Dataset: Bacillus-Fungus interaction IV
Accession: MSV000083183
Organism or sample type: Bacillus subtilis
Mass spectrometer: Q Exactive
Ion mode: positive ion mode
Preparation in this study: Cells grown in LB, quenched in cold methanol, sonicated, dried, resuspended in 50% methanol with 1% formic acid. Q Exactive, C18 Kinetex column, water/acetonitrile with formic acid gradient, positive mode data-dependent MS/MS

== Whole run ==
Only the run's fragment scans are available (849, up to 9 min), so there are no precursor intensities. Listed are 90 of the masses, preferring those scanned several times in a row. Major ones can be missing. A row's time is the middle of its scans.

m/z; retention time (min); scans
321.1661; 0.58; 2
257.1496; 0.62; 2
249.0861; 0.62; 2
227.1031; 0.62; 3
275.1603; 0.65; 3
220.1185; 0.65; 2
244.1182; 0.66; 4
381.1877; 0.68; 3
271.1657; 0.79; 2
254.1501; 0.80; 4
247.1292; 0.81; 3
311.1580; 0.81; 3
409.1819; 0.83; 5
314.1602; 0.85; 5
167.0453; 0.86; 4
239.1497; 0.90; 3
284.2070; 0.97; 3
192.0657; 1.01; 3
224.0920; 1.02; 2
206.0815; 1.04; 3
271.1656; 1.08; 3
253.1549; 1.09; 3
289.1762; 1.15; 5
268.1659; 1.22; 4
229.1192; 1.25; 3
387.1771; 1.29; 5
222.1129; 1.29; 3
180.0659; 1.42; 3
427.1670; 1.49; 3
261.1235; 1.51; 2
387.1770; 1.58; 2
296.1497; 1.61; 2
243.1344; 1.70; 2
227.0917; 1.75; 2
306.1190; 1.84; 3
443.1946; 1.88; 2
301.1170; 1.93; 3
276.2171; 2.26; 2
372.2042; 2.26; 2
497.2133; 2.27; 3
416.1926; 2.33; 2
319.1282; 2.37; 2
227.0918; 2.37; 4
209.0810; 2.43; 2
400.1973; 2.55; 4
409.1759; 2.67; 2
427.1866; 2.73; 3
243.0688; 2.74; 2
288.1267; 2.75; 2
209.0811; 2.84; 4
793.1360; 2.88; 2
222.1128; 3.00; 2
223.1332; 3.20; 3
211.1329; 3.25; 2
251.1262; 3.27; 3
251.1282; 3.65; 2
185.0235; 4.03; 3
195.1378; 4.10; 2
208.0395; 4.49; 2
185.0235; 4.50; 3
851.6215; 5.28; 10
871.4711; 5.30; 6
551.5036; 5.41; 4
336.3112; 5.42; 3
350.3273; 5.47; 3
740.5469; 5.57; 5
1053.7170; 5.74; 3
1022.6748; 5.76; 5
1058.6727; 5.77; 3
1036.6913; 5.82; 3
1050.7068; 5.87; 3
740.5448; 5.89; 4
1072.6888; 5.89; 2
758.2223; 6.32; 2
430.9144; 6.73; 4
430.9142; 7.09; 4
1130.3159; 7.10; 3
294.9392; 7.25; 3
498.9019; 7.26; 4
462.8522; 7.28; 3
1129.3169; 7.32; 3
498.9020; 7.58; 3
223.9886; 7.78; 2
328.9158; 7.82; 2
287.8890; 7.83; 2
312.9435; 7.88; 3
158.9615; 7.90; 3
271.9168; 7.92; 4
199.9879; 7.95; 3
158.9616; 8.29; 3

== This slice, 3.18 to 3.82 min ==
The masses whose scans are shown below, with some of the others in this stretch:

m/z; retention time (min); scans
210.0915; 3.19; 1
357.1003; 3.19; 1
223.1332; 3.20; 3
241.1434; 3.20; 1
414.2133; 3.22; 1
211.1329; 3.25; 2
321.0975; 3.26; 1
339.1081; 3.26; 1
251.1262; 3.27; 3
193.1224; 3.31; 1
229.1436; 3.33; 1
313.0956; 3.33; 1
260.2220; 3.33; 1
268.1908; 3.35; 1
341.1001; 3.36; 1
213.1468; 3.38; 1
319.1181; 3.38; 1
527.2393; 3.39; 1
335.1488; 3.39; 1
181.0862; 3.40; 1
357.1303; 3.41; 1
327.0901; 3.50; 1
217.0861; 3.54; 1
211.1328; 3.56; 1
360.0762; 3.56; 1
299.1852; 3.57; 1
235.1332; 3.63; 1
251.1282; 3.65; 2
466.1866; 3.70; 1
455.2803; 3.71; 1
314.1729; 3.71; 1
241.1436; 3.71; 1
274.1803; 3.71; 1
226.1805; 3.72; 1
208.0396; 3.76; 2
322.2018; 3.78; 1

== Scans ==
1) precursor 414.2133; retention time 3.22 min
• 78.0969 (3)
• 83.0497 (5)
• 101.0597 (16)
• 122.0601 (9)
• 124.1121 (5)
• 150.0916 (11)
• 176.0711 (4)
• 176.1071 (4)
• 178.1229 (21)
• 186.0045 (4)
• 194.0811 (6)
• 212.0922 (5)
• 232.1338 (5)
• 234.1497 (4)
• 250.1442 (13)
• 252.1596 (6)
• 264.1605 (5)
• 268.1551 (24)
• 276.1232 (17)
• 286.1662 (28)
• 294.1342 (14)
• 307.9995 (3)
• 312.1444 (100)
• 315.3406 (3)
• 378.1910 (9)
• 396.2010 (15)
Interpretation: Best ion formula, uncertain: C20H32NO8+. Confidence 0.81.
Assigned peaks: m/z 83.0497 C5H7O+; m/z 101.0597 C5H9O2+; m/z 122.0601 C7H8NO+; m/z 124.1121 C8H14N+; m/z 150.0916 C9H12NO+; m/z 176.0711 C10H10NO2+; m/z 176.1071 C11H14NO+; m/z 178.1229 C11H16NO+; m/z 194.0811 C10H12NO3+; m/z 212.0922 C10H14NO4+; m/z 232.1338 C14H18NO2+ (C6H14O6 lost); m/z 250.1442 C14H20NO3+ (C6H12O5 lost); m/z 252.1596 C14H22NO3+ (C6H10O5 lost); m/z 264.1605 C15H22NO3+ (C5H10O5 lost); m/z 268.1551 C14H22NO4+ (C6H10O4 lost); m/z 286.1662 C14H24NO5+ (C6H8O3 lost); m/z 294.1342 C15H20NO5+ (C5H12O3 lost); m/z 312.1444 C15H22NO6+ (C5H10O2 lost); m/z 378.1910 C20H28NO6+ (2 H2O lost); m/z 396.2010 C20H30NO7+ (H2O lost)

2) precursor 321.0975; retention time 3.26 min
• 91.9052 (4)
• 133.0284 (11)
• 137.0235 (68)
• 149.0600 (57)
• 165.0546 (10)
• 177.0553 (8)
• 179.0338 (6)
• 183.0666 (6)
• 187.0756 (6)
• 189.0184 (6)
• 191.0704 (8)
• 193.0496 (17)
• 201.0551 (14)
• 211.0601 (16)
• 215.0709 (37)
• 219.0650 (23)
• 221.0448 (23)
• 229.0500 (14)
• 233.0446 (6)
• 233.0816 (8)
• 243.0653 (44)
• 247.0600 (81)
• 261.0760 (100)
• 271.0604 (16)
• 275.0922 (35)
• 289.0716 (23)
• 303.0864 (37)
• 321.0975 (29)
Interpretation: The ion is C16H17O7+. Confidence 1.00. Class: Benzopyrans.
Assigned peaks: m/z 133.0284 C8H5O2+ (C8H12O5 lost); m/z 137.0235 C7H5O3+ (C9H12O4 lost); m/z 149.0600 C9H9O2+ (C7H8O5 lost); m/z 165.0546 C9H9O3+ (C7H8O4 lost); m/z 177.0553 C10H9O3+ (C6H8O4 lost); m/z 179.0338 C9H7O4+ (C7H10O3 lost); m/z 187.0756 C12H11O2+ (C4H6O5 lost); m/z 191.0704 C11H11O3+ (C5H6O4 lost); m/z 193.0496 C10H9O4+ (C6H8O3 lost); m/z 201.0551 C12H9O3+ (C4H8O4 lost); m/z 211.0601 C10H11O5+ (C6H6O2 lost); m/z 215.0709 C13H11O3+ (C3H6O4 lost); m/z 219.0650 C12H11O4+ (C4H6O3 lost); m/z 221.0448 C11H9O5+ (C5H8O2 lost); m/z 229.0500 C13H9O4+ (C3H8O3 lost); m/z 233.0446 C12H9O5+ (C4H8O2 lost); m/z 233.0816 C13H13O4+ (C3H4O3 lost); m/z 243.0653 C14H11O4+ (C2H6O3 lost); m/z 247.0600 C13H11O5+ (C3H6O2 lost); m/z 261.0760 C14H13O5+ (C2H4O2 lost); m/z 271.0604 C15H11O5+; m/z 275.0922 C15H15O5+ (CH2O2 lost); m/z 289.0716 C15H13O6+ (CH4O lost); m/z 303.0864 C16H15O6+ (H2O lost); m/z 321.0975 C16H17O7+ precursor

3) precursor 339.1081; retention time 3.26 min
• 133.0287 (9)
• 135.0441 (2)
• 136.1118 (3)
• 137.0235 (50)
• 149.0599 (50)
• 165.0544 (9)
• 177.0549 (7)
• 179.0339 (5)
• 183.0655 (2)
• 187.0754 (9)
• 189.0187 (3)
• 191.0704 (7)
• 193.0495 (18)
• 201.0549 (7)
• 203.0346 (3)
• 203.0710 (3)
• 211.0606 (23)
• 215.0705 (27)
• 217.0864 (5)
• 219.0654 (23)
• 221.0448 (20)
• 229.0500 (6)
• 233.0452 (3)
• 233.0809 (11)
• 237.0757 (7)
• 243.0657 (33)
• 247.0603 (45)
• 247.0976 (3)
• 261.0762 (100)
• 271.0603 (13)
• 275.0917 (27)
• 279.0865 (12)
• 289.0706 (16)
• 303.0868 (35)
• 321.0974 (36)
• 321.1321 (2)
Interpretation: The ion is C16H19O8+. Confidence 1.00. Class: Benzopyrans.
Assigned peaks: m/z 133.0287 C8H5O2+; m/z 137.0235 C7H5O3+; m/z 149.0599 C9H9O2+ (C7H10O6 lost); m/z 165.0544 C9H9O3+ (C7H10O5 lost); m/z 177.0549 C10H9O3+ (C6H10O5 lost); m/z 179.0339 C9H7O4+ (C7H12O4 lost); m/z 187.0754 C12H11O2+ (C4H8O6 lost); m/z 191.0704 C11H11O3+ (C5H8O5 lost); m/z 193.0495 C10H9O4+ (C6H10O4 lost); m/z 201.0549 C12H9O3+ (C4H10O5 lost); m/z 211.0606 C10H11O5+ (C6H8O3 lost); m/z 215.0705 C13H11O3+ (C3H8O5 lost); m/z 217.0864 C13H13O3+ (C3H6O5 lost); m/z 219.0654 C12H11O4+ (C4H8O4 lost); m/z 221.0448 C11H9O5+ (C5H10O3 lost); m/z 229.0500 C13H9O4+; m/z 233.0809 C13H13O4+ (C3H6O4 lost); m/z 237.0757 C12H13O5+ (C4H6O3 lost); m/z 243.0657 C14H11O4+; m/z 247.0603 C13H11O5+ (C3H8O3 lost); m/z 261.0762 C14H13O5+ (C2H6O3 lost); m/z 271.0603 C15H11O5+; m/z 275.0917 C15H15O5+ (CH2O2 + H2O lost); m/z 279.0865 C14H15O6+ (C2H4O2 lost); m/z 289.0706 C15H13O6+; m/z 303.0868 C16H15O6+ (2 H2O lost); m/z 321.0974 C16H17O7+ (H2O lost)

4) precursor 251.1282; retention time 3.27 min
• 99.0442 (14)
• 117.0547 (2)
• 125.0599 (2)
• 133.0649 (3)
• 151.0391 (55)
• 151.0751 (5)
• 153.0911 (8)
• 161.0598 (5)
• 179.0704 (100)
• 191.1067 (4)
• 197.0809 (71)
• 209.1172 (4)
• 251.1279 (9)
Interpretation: Likely formula C14H18O4 ([M+H]+, ion C14H19O4+). Confidence 0.86.
Assigned peaks: m/z 99.0442 C5H7O2+ (C9H12O2 lost); m/z 151.0391 C8H7O3+ (C6H12O lost); m/z 151.0751 C9H11O2+ (C5H8O2 lost); m/z 153.0911 C9H13O2+ (C5H6O2 lost); m/z 161.0598 C10H9O2+ (C4H10O2 lost); m/z 179.0704 C10H11O3+ (C4H8O lost); m/z 191.1067 C12H15O2+ (C2H4O2 lost); m/z 197.0809 C10H13O4+ (C4H6 lost); m/z 209.1172 C12H17O3+ (C2H2O lost); m/z 251.1279 C14H19O4+ precursor

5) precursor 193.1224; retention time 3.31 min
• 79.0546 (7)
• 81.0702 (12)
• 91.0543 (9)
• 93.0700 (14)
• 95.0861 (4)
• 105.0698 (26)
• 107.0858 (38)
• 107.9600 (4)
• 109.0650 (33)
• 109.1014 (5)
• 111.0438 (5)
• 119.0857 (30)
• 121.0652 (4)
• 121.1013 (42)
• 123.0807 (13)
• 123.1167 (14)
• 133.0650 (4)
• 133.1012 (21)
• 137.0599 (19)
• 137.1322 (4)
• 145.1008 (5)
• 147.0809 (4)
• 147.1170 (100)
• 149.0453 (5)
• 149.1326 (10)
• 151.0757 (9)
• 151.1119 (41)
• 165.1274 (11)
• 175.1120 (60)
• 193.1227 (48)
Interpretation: The ion is C12H17O2+. Confidence 1.00.
Assigned peaks: m/z 79.0546 C6H7+ (C6H10O2 lost); m/z 81.0702 C6H9+ (C6H8O2 lost); m/z 91.0543 C7H7+ (C5H10O2 lost); m/z 93.0700 C7H9+ (C5H8O2 lost); m/z 95.0861 C7H11+ (C5H6O2 lost); m/z 105.0698 C8H9+ (C4H8O2 lost); m/z 107.0858 C8H11+ (C4H6O2 lost); m/z 109.0650 C7H9O+ (C5H8O lost); m/z 109.1014 C8H13+ (C4H4O2 lost); m/z 111.0438 C6H7O2+ (C6H10 lost); m/z 119.0857 C9H11+ (C3H6O2 lost); m/z 121.0652 C8H9O+ (C4H8O lost); m/z 121.1013 C9H13+ (C3H4O2 lost); m/z 123.0807 C8H11O+ (C4H6O lost); m/z 123.1167 C9H15+ (C3H2O2 lost); m/z 133.0650 C9H9O+ (C3H8O lost); m/z 133.1012 C10H13+ (C2H4O2 lost); m/z 137.0599 C8H9O2+ (C4H8 lost); m/z 137.1322 C10H17+ (C2O2 lost); m/z 145.1008 C11H13+ (CH4O2 lost); m/z 147.0809 C10H11O+ (C2H6O lost); m/z 147.1170 C11H15+ (CH2O2 lost); m/z 149.1326 C11H17+ (CO2 lost); m/z 151.0757 C9H11O2+ (C3H6 lost); m/z 151.1119 C10H15O+ (C2H2O lost); m/z 165.1274 C11H17O+ (CO lost); m/z 175.1120 C12H15O+ (H2O lost); m/z 193.1227 C12H17O2+ precursor

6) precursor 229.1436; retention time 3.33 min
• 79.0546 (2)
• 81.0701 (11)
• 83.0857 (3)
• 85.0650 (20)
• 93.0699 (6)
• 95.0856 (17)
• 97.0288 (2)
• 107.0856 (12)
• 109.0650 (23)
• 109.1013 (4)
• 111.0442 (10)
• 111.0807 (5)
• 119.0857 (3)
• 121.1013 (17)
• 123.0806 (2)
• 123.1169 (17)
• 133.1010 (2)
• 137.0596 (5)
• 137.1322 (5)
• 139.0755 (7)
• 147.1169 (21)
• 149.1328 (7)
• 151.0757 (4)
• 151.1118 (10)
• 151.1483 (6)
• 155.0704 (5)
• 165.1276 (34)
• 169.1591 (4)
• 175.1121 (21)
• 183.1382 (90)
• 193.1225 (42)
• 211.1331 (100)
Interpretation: Likely formula C12H20O4 ([M+H]+, ion C12H21O4+). Confidence 0.98.
Assigned peaks: m/z 81.0701 C6H9+ (C6H12O4 lost); m/z 85.0650 C5H9O+ (C7H12O3 lost); m/z 93.0699 C7H9+ (C5H12O4 lost); m/z 95.0856 C7H11+ (C5H10O4 lost); m/z 107.0856 C8H11+ (C4H10O4 lost); m/z 109.0650 C7H9O+ (C5H12O3 lost); m/z 109.1013 C8H13+ (C4H8O4 lost); m/z 111.0442 C6H7O2+ (C6H14O2 lost); m/z 111.0807 C7H11O+ (C5H10O3 lost); m/z 121.1013 C9H13+ (C3H8O4 lost); m/z 123.1169 C9H15+ (C3H6O4 lost); m/z 137.1322 C10H17+ (C2H4O4 lost); m/z 139.0755 C8H11O2+ (C4H10O2 lost); m/z 147.1169 C11H15+; m/z 149.1328 C11H17+ (CH4O4 lost); m/z 151.1118 C10H15O+ (C2H6O3 lost); m/z 151.1483 C11H19+ (CH2O4 lost); m/z 155.0704 C8H11O3+ (C4H10O lost); m/z 165.1276 C11H17O+ (CH2O2 + H2O lost); m/z 175.1121 C12H15O+ (3 H2O lost); m/z 183.1382 C11H19O2+ (CH2O2 lost); m/z 193.1225 C12H17O2+ (2 H2O lost); m/z 211.1331 C12H19O3+ (H2O lost)

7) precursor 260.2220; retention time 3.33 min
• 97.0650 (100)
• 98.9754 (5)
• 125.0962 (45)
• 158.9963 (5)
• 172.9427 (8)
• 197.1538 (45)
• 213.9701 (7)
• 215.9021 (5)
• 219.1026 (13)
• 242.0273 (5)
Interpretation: Tentative formulas, best first: C14H30NO3+, score 0.50.

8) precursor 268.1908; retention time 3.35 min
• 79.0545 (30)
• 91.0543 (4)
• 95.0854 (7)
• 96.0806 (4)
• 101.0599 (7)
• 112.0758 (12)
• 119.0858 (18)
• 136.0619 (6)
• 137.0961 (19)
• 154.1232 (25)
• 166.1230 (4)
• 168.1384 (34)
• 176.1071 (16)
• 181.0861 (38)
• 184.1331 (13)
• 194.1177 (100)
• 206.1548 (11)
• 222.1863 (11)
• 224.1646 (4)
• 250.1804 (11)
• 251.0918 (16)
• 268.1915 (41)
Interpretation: The ion is C15H26NO3+. Confidence 0.99.
Assigned peaks: m/z 79.0545 C6H7+ (C9H19NO3 lost); m/z 95.0854 C7H11+ (C8H15NO3 lost); m/z 101.0599 C5H9O2+ (C10H17NO lost); m/z 112.0758 C6H10NO+ (C9H16O2 lost); m/z 119.0858 C9H11+ (C6H15NO3 lost); m/z 137.0961 C9H13O+ (C6H13NO2 lost); m/z 154.1232 C9H16NO+ (C6H10O2 lost); m/z 166.1230 C10H16NO+ (C5H10O2 lost); m/z 168.1384 C10H18NO+ (C5H8O2 lost); m/z 181.0861 C10H13O3+ (C5H13N lost); m/z 184.1331 C10H18NO2+ (C5H8O lost); m/z 194.1177 C11H16NO2+ (C4H10O lost); m/z 206.1548 C13H20NO+ (C2H6O2 lost); m/z 222.1863 C14H24NO+ (CH2O2 lost); m/z 224.1646 C13H22NO2+ (C2H4O lost); m/z 250.1804 C15H24NO2+ (H2O lost); m/z 268.1915 C15H26NO3+ precursor

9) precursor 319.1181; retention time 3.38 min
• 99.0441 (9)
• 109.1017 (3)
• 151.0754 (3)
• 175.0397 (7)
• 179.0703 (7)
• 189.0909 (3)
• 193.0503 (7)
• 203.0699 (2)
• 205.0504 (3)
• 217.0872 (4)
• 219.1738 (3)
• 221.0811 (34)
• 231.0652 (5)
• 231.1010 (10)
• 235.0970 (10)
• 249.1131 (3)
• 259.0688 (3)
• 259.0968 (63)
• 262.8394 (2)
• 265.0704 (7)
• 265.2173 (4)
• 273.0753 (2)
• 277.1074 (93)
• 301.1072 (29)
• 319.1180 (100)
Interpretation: Likely formula C17H18O6 ([M+H]+, ion C17H19O6+). Confidence 0.94.
Assigned peaks: m/z 99.0441 C5H7O2+; m/z 175.0397 C10H7O3+ (C7H12O3 lost); m/z 179.0703 C10H11O3+ (C7H8O3 lost); m/z 193.0503 C10H9O4+ (C7H10O2 lost); m/z 217.0872 C13H13O3+ (C4H6O3 lost); m/z 221.0811 C12H13O4+ (C5H6O2 lost); m/z 231.0652 C13H11O4+ (C4H8O2 lost); m/z 231.1010 C14H15O3+ (C3H4O3 lost); m/z 235.0970 C13H15O4+ (C4H4O2 lost); m/z 259.0968 C15H15O4+ (C2H4O2 lost); m/z 265.0704 C13H13O6+ (C4H6 lost); m/z 277.1074 C15H17O5+ (C2H2O lost); m/z 301.1072 C17H17O5+ (H2O lost); m/z 319.1180 C17H19O6+ precursor

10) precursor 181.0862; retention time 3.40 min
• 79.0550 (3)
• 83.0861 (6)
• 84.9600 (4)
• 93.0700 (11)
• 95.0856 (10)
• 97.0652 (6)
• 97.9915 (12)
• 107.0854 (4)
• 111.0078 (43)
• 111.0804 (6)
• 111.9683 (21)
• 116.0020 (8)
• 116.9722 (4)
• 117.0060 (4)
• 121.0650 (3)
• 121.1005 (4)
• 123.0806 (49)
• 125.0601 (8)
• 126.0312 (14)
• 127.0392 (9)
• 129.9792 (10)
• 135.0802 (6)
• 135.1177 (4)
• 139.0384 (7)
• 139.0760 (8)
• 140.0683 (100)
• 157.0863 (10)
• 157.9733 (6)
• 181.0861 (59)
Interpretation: The ion is C10H13O3+.

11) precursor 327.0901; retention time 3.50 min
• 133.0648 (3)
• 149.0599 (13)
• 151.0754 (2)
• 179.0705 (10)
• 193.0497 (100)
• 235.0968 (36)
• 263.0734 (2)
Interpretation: Likely formula C15H18O6S ([M+H]+, ion C15H19O6S+). Confidence 0.96.
Assigned peaks: m/z 149.0599 C9H9O2+ (C6H10O4S lost); m/z 179.0705 C10H11O3+ (C5H8O3S lost); m/z 193.0497 C10H9O4+ (C5H10O2S lost); m/z 235.0968 C13H15O4+ (C2H4O2S lost)

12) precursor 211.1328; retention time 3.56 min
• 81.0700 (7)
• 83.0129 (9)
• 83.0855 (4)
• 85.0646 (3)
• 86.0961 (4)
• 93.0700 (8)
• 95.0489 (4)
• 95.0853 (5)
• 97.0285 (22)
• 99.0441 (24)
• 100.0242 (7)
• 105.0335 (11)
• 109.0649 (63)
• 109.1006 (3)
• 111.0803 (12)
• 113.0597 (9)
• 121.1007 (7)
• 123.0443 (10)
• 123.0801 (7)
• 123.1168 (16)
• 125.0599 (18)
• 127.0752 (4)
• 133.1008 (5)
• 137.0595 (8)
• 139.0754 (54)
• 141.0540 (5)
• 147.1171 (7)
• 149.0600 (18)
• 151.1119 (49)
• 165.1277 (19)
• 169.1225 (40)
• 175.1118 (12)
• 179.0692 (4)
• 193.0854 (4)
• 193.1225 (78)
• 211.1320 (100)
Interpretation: Likely formula C12H18O3 ([M+H]+, ion C12H19O3+). Confidence 0.84.
Assigned peaks: m/z 81.0700 C6H9+ (C6H10O3 lost); m/z 83.0129 C4H3O2+ (C8H16O lost); m/z 83.0855 C6H11+ (C6H8O3 lost); m/z 85.0646 C5H9O+ (C7H10O2 lost); m/z 93.0700 C7H9+ (C5H10O3 lost); m/z 95.0489 C6H7O+ (C6H12O2 lost); m/z 95.0853 C7H11+ (C5H8O3 lost); m/z 97.0285 C5H5O2+ (C7H14O lost); m/z 99.0441 C5H7O2+ (C7H12O lost); m/z 105.0335 C7H5O+; m/z 109.0649 C7H9O+ (C5H10O2 lost); m/z 109.1006 C8H13+ (C4H6O3 lost); m/z 111.0803 C7H11O+ (C5H8O2 lost); m/z 113.0597 C6H9O2+ (C6H10O lost); m/z 121.1007 C9H13+ (C3H6O3 lost); m/z 123.0443 C7H7O2+ (C5H12O lost); m/z 123.0801 C8H11O+ (C4H8O2 lost); m/z 123.1168 C9H15+ (C3H4O3 lost); m/z 125.0599 C7H9O2+ (C5H10O lost); m/z 127.0752 C7H11O2+ (C5H8O lost); m/z 133.1008 C10H13+ (C2H6O3 lost); m/z 137.0595 C8H9O2+ (C4H10O lost); m/z 139.0754 C8H11O2+ (C4H8O lost); m/z 141.0540 C7H9O3+ (C5H10 lost); m/z 147.1171 C11H15+ (CH2O2 + H2O lost); m/z 149.0600 C9H9O2+; m/z 151.1119 C10H15O+ (C2H4O2 lost); m/z 165.1277 C11H17O+ (CH2O2 lost); m/z 169.1225 C10H17O2+ (C2H2O lost); m/z 175.1118 C12H15O+ (2 H2O lost); m/z 193.1225 C12H17O2+ (H2O lost); m/z 211.1320 C12H19O3+ precursor

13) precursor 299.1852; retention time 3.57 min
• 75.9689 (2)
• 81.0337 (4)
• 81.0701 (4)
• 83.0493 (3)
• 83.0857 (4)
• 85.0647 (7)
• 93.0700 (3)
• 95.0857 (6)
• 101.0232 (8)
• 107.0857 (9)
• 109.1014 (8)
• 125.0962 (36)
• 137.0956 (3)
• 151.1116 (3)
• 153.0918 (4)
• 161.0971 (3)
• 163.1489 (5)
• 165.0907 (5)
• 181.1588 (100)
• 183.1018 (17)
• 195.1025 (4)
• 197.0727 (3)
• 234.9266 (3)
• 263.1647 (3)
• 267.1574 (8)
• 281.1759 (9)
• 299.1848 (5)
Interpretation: The ion is C16H27O5+. Confidence 0.98.
Assigned peaks: m/z 81.0701 C6H9+; m/z 85.0647 C5H9O+; m/z 95.0857 C7H11+; m/z 101.0232 C4H5O3+ (C12H22O2 lost); m/z 107.0857 C8H11+ (C8H16O5 lost); m/z 109.1014 C8H13+ (C8H14O5 lost); m/z 125.0962 C8H13O+ (C8H14O4 lost); m/z 163.1489 C12H19+ (C4H8O5 lost); m/z 165.0907 C10H13O2+ (C6H14O3 lost); m/z 181.1588 C12H21O+ (C4H6O4 lost); m/z 183.1018 C10H15O3+ (C6H12O2 lost); m/z 195.1025 C11H15O3+ (C5H12O2 lost); m/z 281.1759 C16H25O4+ (H2O lost); m/z 299.1848 C16H27O5+ precursor

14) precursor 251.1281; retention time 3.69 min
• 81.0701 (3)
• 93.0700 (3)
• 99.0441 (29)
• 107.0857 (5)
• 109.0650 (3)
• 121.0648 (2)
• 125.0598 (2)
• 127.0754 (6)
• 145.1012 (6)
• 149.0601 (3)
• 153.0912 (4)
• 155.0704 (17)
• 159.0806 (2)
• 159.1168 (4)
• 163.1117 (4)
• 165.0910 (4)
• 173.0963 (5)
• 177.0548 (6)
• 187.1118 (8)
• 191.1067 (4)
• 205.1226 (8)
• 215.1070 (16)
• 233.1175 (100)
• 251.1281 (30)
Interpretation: Level 3: C14H18O4 | [M+H]+ | Hydroxy-spiciferinone or isomer | CCC1(C)C(=O)C=C2C(C)=C(C)OCC2(O)C1=O.
Assigned peaks: m/z 99.0441 C5H7O2+ (C9H12O2 lost); m/z 107.0857 C8H11+ (C6H8O4 lost); m/z 125.0598 C7H9O2+ (C7H10O2 lost); m/z 127.0754 C7H11O2+ (C7H8O2 lost); m/z 145.1012 C11H13+ (C3H6O4 lost); m/z 149.0601 C9H9O2+ (C5H10O2 lost); m/z 153.0912 C9H13O2+ (C5H6O2 lost); m/z 155.0704 C8H11O3+ (C6H8O lost); m/z 159.0806 C11H11O+ (C3H8O3 lost); m/z 159.1168 C12H15+ (C2H4O4 lost); m/z 163.1117 C11H15O+ (C3H4O3 lost); m/z 165.0910 C10H13O2+ (C4H6O2 lost); m/z 173.0963 C12H13O+ (C2H6O3 lost); m/z 177.0548 C10H9O3+ (C4H10O lost); m/z 187.1118 C13H15O+ (CH2O2 + H2O lost); m/z 191.1067 C12H15O2+ (C2H4O2 lost); m/z 205.1226 C13H17O2+ (CH2O2 lost); m/z 215.1070 C14H15O2+ (2 H2O lost); m/z 233.1175 C14H17O3+ (H2O lost); m/z 251.1281 C14H19O4+ precursor

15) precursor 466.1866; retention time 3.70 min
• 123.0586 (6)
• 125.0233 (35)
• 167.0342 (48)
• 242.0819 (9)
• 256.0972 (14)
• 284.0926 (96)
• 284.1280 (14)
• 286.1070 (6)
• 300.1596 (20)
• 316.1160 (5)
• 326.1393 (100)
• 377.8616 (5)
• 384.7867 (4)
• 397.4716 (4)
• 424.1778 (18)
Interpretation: Likely formula C26H27NO7 ([M+H]+, ion C26H28NO7+). Confidence 0.71.
Assigned peaks: m/z 125.0233 C6H5O3+; m/z 167.0342 C8H7O4+; m/z 242.0819 C14H12NO3+; m/z 256.0972 C15H14NO3+; m/z 284.0926 C16H14NO4+ (C10H14O3 lost); m/z 284.1280 C17H18NO3+ (C9H10O4 lost); m/z 286.1070 C16H16NO4+ (C10H12O3 lost); m/z 300.1596 C18H22NO3+ (C8H6O4 lost); m/z 326.1393 C19H20NO4+ (C7H8O3 lost); m/z 424.1778 C24H26NO6+ (C2H2O lost)

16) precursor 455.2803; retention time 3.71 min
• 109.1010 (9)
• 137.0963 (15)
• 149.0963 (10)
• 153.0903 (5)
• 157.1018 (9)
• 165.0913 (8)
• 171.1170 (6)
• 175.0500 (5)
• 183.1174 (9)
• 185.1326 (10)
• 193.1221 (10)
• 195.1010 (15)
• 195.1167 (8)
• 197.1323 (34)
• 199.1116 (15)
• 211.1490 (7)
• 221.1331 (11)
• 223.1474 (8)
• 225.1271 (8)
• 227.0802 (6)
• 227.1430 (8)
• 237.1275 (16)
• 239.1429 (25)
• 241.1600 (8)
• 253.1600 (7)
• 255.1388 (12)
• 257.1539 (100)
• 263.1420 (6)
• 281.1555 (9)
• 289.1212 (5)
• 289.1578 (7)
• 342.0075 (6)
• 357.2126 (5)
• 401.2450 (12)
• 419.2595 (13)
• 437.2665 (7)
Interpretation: Best ion formula, uncertain: C28H39O5+. Confidence 0.76.
Assigned peaks: m/z 109.1010 C8H13+; m/z 137.0963 C9H13O+; m/z 149.0963 C10H13O+; m/z 153.0903 C9H13O2+; m/z 157.1018 C12H13+; m/z 165.0913 C10H13O2+; m/z 171.1170 C13H15+; m/z 183.1174 C14H15+; m/z 185.1326 C14H17+; m/z 193.1221 C12H17O2+; m/z 195.1010 C11H15O3+; m/z 195.1167 C15H15+; m/z 197.1323 C15H17+; m/z 199.1116 C14H15O+; m/z 211.1490 C16H19+; m/z 221.1331 C17H17+; m/z 225.1271 C16H17O+; m/z 227.1430 C16H19O+; m/z 237.1275 C17H17O+; m/z 239.1429 C17H19O+; m/z 241.1600 C17H21O+; m/z 253.1600 C18H21O+; m/z 255.1388 C17H19O2+; m/z 257.1539 C17H21O2+ (C11H18O3 lost); m/z 419.2595 C28H35O3+ (2 H2O lost)

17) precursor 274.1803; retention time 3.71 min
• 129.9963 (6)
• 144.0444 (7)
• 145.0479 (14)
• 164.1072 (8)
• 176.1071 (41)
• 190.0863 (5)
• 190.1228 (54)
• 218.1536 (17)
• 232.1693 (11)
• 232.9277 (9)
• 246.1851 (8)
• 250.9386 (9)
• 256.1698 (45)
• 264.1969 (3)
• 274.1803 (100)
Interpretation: The ion is C17H24NO2+. Confidence 0.99.
Assigned peaks: m/z 144.0444 C9H6NO+ (C8H18O lost); m/z 164.1072 C10H14NO+ (C7H10O lost); m/z 176.1071 C11H14NO+ (C6H10O lost); m/z 190.0863 C11H12NO2+ (C6H12 lost); m/z 190.1228 C12H16NO+ (C5H8O lost); m/z 218.1536 C14H20NO+ (C3H4O lost); m/z 232.1693 C15H22NO+ (C2H2O lost); m/z 246.1851 C16H24NO+ (CO lost); m/z 256.1698 C17H22NO+ (H2O lost); m/z 274.1803 C17H24NO2+ precursor

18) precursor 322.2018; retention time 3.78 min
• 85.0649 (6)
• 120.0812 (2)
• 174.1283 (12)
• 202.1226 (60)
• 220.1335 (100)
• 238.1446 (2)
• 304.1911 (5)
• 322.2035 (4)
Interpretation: Likely formula C18H27NO4 ([M+H]+, ion C18H28NO4+). Confidence 0.96.
Assigned peaks: m/z 85.0649 C5H9O+; m/z 174.1283 C12H16N+ (C6H12O4 lost); m/z 202.1226 C13H16NO+ (C5H12O3 lost); m/z 220.1335 C13H18NO2+ (C5H10O2 lost); m/z 304.1911 C18H26NO3+ (H2O lost); m/z 322.2035 C18H28NO4+ precursor

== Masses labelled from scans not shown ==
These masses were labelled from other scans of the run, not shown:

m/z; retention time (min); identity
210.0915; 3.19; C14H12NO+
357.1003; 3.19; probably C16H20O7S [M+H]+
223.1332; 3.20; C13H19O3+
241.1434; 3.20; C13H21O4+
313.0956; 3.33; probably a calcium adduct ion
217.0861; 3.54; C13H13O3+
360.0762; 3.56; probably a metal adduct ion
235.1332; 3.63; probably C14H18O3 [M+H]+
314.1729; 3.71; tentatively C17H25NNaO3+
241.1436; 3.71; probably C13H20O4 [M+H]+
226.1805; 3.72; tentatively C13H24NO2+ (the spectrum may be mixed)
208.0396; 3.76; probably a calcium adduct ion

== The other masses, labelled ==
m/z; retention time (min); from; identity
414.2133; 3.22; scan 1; tentatively C20H32NO8+
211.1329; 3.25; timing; probably [M+H-H2O]+ of the molecule that gives 229.1436 (C12H20O4)
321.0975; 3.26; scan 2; C16H17O7+
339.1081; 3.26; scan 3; C16H19O8+
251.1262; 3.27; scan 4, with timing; probably C14H18O4 [M+H]+, though it may just be [M+Na]+ of the molecule that gives 229.1436 (C12H20O4)
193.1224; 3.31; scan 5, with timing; probably [M+H-2H2O]+ of the molecule that gives 229.1436 (C12H20O4)
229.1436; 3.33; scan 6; probably C12H20O4 [M+H]+
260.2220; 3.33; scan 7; unassigned
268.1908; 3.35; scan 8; C15H26NO3+
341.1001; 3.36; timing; probably [M+Na]+ of the molecule that gives 319.1181 (C17H18O6)
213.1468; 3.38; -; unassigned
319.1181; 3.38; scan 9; probably C17H18O6 [M+H]+
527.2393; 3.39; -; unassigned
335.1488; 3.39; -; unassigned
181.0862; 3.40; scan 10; probably C10H13O3+
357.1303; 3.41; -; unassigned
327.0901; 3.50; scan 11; probably C15H18O6S [M+H]+
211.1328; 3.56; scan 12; probably C12H18O3 [M+H]+
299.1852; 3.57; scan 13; C16H27O5+
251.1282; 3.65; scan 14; tentatively Hydroxy-spiciferinone or an isomer, C14H18O4 [M+H]+
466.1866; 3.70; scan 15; probably C26H27NO7 [M+H]+
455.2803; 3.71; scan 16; tentatively C28H39O5+
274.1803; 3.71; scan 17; C17H24NO2+
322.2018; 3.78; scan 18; probably C18H27NO4 [M+H]+

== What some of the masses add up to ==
- At 3.33 min, 3 masses probably come from one molecule, C12H20O4: 229.1436 [M+H]+, 211.1329 [M+H-H2O]+ and 193.1224 [M+H-2H2O]+.
- At 3.38 min, 2 masses probably come from one molecule, C17H18O6: 319.1181 [M+H]+ and 341.1001 [M+Na]+.